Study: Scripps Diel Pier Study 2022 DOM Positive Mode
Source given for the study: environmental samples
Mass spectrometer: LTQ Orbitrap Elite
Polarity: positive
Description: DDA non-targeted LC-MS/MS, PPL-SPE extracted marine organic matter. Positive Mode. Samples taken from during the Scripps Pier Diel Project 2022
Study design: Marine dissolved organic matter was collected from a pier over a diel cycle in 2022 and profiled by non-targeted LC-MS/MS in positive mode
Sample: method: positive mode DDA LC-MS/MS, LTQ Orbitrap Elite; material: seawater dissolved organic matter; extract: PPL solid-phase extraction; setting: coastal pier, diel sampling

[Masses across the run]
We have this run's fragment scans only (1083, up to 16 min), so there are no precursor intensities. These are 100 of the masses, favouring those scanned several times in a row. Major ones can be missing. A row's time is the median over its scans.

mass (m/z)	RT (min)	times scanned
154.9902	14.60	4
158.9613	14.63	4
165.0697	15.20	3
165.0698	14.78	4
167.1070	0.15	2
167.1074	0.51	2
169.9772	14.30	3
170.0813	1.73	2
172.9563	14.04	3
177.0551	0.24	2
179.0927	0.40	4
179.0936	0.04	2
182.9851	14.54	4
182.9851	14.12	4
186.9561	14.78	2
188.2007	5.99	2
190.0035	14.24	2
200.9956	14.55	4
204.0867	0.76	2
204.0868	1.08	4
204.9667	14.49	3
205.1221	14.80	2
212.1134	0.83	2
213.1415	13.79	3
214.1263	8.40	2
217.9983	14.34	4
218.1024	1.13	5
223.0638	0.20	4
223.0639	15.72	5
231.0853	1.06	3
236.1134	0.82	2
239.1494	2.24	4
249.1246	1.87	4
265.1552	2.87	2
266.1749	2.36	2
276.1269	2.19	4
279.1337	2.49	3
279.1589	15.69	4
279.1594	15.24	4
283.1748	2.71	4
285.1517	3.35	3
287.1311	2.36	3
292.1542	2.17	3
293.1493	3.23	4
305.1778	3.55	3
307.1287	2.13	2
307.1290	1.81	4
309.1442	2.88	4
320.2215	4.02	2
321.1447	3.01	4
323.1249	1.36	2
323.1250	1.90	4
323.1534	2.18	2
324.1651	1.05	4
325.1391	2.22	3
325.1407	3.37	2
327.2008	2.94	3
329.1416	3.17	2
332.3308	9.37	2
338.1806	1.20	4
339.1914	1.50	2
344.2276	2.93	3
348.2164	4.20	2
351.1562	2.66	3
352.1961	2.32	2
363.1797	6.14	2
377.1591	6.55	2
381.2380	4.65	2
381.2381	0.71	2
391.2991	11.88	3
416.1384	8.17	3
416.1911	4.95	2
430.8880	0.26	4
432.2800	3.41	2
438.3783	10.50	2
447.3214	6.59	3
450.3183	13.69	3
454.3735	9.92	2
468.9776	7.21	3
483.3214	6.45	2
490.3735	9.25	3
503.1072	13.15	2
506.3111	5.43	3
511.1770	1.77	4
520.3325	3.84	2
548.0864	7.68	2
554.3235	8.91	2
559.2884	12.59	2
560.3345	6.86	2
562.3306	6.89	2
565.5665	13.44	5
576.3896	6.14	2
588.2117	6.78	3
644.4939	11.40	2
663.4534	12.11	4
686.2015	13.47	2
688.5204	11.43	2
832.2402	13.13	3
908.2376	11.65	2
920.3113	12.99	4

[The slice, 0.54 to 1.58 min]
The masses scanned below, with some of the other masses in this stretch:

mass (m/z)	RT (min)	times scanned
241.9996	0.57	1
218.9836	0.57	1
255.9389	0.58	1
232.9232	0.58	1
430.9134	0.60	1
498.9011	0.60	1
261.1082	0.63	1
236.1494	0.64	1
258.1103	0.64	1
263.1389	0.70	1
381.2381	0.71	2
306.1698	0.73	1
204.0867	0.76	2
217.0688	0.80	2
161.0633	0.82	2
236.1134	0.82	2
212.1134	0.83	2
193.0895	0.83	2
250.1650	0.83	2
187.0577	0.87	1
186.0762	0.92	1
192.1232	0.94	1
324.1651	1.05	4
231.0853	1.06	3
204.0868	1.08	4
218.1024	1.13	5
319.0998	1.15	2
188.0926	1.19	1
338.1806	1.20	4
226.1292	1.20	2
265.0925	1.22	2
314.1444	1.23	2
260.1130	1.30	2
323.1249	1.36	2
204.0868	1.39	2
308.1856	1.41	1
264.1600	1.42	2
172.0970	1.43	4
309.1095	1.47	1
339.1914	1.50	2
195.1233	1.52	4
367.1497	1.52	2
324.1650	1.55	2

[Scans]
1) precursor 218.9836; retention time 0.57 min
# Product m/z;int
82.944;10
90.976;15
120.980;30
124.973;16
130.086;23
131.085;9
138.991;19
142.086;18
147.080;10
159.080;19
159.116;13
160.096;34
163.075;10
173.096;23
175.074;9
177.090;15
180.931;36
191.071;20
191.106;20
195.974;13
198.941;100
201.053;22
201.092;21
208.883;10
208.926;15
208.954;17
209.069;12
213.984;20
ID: Not annotated.

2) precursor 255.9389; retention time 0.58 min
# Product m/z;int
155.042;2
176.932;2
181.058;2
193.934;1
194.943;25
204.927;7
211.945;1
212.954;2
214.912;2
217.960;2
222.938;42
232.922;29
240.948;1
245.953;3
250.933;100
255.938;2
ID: Likely inorganic or metal-containing ion. (p = 0.80)

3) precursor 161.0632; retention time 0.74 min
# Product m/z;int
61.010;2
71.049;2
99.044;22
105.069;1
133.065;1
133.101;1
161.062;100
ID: Assigned ions: 99.044 C5H7O2+, 71.049 C4H7O+. Tentative composition C7H13O2S+. (p = 0.84).
Ranked candidates for C7H13O2S [M]+:
[(E)-4-methoxy-4-oxobut-2-enyl]-dimethylsulfanium, COC(=O)C=CC[S+](C)C, p=0.10
C=C(C[S+](C)C)C(=O)OC (in silico), p=0.05
CC(=O)C(=O)CC[S+](C)C (in silico), p=0.04
other, p=0.81

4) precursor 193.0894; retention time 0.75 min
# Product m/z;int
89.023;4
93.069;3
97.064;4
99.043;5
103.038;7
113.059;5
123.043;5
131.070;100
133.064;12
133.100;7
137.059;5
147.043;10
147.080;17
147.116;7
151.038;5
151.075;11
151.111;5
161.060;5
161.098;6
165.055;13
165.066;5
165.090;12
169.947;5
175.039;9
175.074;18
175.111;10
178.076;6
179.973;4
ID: Formula candidates: C8H17O3S+ 0.21. Small ions: 147.116 C11H15+, 133.100 C10H13+, 131.070 C6H11O3+, 103.038 C4H7O3+.

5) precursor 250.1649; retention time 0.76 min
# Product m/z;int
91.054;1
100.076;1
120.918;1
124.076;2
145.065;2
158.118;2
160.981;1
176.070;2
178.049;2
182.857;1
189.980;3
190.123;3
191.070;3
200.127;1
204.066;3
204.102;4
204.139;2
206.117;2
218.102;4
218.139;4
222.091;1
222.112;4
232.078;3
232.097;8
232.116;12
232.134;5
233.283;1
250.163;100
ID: Small ions: 158.118 C8H16NO2+, 100.076 C5H10NO+.

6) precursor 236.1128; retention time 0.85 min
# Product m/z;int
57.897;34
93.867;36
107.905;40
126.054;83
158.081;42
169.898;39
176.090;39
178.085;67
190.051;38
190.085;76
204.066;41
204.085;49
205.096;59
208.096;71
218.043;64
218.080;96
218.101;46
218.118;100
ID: The ion is C9H18NO6+. Another ion of the same compound would help confirm this.

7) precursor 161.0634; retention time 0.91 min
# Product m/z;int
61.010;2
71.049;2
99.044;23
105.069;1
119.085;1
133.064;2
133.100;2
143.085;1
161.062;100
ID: Fragments: 99.044 C5H7O2+, 71.049 C4H7O+. Tentative composition C7H13O2S+. (p = 0.84).
Ranked candidates for C7H13O2S [M]+:
[(E)-4-methoxy-4-oxobut-2-enyl]-dimethylsulfanium, COC(=O)C=CC[S+](C)C, p=0.10
C=C(C[S+](C)C)C(=O)OC (in silico), p=0.05
CC(=O)C(=O)CC[S+](C)C (in silico), p=0.04
other, p=0.81

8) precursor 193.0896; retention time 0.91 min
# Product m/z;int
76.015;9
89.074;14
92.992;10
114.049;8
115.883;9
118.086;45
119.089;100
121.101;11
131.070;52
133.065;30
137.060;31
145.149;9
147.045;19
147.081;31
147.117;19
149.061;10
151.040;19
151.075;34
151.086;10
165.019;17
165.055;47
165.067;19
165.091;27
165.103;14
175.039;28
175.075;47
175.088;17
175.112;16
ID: Neutral losses: C2H2O3 to 119.089. Small ions: 131.070 C6H11O3+.

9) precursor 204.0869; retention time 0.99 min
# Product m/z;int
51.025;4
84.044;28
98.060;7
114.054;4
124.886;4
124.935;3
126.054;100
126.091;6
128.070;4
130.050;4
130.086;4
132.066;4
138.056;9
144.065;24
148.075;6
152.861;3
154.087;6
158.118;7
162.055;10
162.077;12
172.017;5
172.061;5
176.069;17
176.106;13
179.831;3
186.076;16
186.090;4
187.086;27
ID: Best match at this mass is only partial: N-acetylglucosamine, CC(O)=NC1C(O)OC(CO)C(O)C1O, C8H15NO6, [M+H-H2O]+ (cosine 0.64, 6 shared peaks). Formula candidates: C8H14NO5+ 0.84. Under C8H14NO5+: fragment formulas: 144.065 C6H10NO3+, 126.054 C6H8NO2+, 98.060 C5H8NO+, 84.044 C4H6NO+. Neutral losses: H2O to 186.076, C2H2O to 162.077, C2H4O2 to 144.065.

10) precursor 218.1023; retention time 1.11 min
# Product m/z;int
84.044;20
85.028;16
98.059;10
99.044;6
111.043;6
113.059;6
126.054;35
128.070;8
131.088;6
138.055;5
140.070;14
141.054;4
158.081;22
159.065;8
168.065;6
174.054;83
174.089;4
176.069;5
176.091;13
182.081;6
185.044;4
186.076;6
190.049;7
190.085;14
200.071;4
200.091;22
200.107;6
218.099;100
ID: The ion is C9H16NO5+. This scan alone may not settle the call. (p = 0.97)

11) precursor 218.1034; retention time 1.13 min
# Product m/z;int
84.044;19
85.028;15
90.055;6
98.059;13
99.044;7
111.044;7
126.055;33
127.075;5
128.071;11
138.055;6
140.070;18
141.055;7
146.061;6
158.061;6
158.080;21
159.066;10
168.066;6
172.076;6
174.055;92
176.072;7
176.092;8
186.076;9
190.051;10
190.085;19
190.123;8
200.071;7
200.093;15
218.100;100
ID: Neutral losses: H2O to 200.093. Small ions: 158.080 C7H12NO3+, 140.070 C7H10NO2+, 126.055 C6H8NO2+, 85.028 C4H5O2+, 84.044 C4H6NO+.

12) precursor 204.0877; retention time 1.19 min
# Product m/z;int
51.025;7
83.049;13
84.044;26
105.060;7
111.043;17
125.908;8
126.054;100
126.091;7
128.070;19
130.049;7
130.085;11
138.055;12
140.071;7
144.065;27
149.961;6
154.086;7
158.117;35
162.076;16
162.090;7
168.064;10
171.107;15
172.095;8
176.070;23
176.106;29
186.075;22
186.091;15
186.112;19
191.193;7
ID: Neutral losses: C2H2O to 162.076, C2H4O2 to 144.065. Small ions: 144.065 C6H10NO3+, 138.055 C7H8NO2+, 126.054 C6H8NO2+, 84.044 C4H6NO+, 83.049 C5H7O+.

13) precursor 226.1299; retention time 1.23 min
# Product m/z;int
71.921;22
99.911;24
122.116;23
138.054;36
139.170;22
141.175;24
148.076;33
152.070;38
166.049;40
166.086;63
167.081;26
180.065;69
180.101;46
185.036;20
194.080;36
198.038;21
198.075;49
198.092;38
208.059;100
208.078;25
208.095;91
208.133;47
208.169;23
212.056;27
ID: Small ions: 152.070 C8H10NO2+.

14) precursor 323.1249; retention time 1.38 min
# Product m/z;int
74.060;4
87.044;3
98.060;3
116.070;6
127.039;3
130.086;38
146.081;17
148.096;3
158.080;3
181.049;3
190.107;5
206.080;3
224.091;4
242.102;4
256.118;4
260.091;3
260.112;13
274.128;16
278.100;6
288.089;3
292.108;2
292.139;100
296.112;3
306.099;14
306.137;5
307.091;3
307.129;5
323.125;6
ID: Small ions: 146.081 C6H12NO3+, 130.086 C6H12NO2+, 116.070 C5H10NO2+.

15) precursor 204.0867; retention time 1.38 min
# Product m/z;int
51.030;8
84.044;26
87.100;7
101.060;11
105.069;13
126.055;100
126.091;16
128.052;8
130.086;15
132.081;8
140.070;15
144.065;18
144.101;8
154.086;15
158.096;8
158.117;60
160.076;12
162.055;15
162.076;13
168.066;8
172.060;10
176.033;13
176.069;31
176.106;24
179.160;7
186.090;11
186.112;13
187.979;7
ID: Neutral losses: C2H2O to 162.076, C2H4O2 to 144.065, CH2O2 + H2O to 140.070, C2H2O3 to 130.086. Small ions: 154.086 C8H12NO2+, 144.065 C6H10NO3+, 126.091 C7H12NO+, 126.055 C6H8NO2+, 84.044 C4H6NO+.

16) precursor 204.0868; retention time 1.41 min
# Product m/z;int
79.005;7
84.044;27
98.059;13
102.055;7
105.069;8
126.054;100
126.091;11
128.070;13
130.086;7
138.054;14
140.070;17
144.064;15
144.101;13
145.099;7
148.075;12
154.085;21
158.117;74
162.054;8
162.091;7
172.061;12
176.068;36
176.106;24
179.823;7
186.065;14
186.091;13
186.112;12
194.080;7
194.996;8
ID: Neutral losses: CH4O to 172.061, C2H4O2 to 144.064, CH2O2 + H2O to 140.070. Small ions: 154.085 C8H12NO2+, 140.070 C7H10NO2+, 138.054 C7H8NO2+, 126.054 C6H8NO2+, 84.044 C4H6NO+.

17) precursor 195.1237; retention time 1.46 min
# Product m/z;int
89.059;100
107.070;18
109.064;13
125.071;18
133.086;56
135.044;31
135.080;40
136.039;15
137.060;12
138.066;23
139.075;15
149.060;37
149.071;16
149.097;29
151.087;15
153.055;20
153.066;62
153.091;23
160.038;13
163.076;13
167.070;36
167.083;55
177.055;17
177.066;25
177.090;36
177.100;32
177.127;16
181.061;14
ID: Small ions: 135.080 C9H11O+, 133.086 C6H13O3+, 125.071 C6H9N2O+, 107.070 C4H11O3+, 89.059 C4H9O2+.

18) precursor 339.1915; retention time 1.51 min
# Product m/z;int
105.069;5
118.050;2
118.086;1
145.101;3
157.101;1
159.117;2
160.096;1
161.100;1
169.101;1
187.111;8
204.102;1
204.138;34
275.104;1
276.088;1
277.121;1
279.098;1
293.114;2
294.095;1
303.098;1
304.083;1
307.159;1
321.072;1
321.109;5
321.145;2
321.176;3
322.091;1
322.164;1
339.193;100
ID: Formula candidates: C17H27N2O5+ 0.68. If right, neutral C17H26N2O5, [M+H]+. Under C17H27N2O5+: fragments: 204.138 C13H18NO+, 187.111 C13H15O+.

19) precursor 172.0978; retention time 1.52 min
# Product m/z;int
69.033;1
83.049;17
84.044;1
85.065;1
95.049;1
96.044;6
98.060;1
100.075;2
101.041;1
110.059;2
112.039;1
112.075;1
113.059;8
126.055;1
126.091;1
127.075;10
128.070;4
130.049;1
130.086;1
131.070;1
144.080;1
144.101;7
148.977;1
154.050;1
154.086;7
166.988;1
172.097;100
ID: Fragments: 127.075 C7H11O2+, 83.049 C5H7O+. C8H14NO3+; most likely C8H13NO3 as [M+H]+. No structure assigned. (p = 0.80).
Ranked candidates for C8H13NO3 [M+H]+:
1,4-dioxa-8-azaspiro[4.5]decane-8-carbaldehyde, O=CN1CCC2(CC1)OCCO2, p=0.34
1,4-dioxa-9-azaspiro[4.5]decane-9-carbaldehyde, O=CN1CCCC2(C1)OCCO2, p=0.07
other, p=0.59

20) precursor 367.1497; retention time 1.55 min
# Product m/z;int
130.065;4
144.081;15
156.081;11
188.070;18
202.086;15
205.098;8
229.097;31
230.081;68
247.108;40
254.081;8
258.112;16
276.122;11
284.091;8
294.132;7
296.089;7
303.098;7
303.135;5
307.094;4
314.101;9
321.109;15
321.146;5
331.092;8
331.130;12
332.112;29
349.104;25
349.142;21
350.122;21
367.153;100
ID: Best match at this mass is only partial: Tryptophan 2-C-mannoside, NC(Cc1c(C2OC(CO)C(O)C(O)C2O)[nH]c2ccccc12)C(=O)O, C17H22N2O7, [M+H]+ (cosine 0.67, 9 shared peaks). Formula candidates: C17H23N2O7+ 0.87. If right, neutral C17H22N2O7, [M+H]+. Under C17H23N2O7+: assigned ions: 247.108 C13H15N2O3+, 230.081 C13H12NO3+. Neutral losses: NH3 to 350.122, H2O + NH3 to 332.112.

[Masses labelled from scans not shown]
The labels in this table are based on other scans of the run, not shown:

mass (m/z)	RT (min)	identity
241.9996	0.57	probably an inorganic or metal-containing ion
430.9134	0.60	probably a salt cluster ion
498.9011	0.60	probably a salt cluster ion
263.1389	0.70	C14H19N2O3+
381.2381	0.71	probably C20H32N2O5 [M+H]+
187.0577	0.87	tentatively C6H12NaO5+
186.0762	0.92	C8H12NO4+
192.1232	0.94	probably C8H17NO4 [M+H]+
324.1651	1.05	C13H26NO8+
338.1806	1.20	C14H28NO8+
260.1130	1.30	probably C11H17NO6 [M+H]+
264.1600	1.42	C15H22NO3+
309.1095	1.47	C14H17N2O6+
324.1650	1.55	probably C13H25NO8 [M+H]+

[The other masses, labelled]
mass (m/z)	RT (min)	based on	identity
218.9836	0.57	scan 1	unlabelled
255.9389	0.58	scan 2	probably an inorganic or metal-containing ion
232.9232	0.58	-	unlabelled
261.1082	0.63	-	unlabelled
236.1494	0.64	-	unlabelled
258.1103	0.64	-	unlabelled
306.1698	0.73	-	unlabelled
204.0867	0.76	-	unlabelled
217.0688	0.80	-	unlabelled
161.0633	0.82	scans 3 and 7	tentatively C7H13O2S+
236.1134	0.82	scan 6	probably C9H18NO6+
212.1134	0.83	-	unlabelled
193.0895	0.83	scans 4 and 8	unlabelled
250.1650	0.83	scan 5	unlabelled
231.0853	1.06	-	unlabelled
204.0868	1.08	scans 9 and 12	unlabelled
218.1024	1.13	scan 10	probably C9H16NO5+
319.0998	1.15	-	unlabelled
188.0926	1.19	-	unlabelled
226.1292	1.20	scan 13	unlabelled
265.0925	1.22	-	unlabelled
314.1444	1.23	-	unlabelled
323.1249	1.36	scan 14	unlabelled
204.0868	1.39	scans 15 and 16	unlabelled
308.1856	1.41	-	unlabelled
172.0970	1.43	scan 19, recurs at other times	probably C8H13NO3 [M+H]+ (perhaps background, or a peak's tail)
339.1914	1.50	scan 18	unlabelled
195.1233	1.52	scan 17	unlabelled
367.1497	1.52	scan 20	unlabelled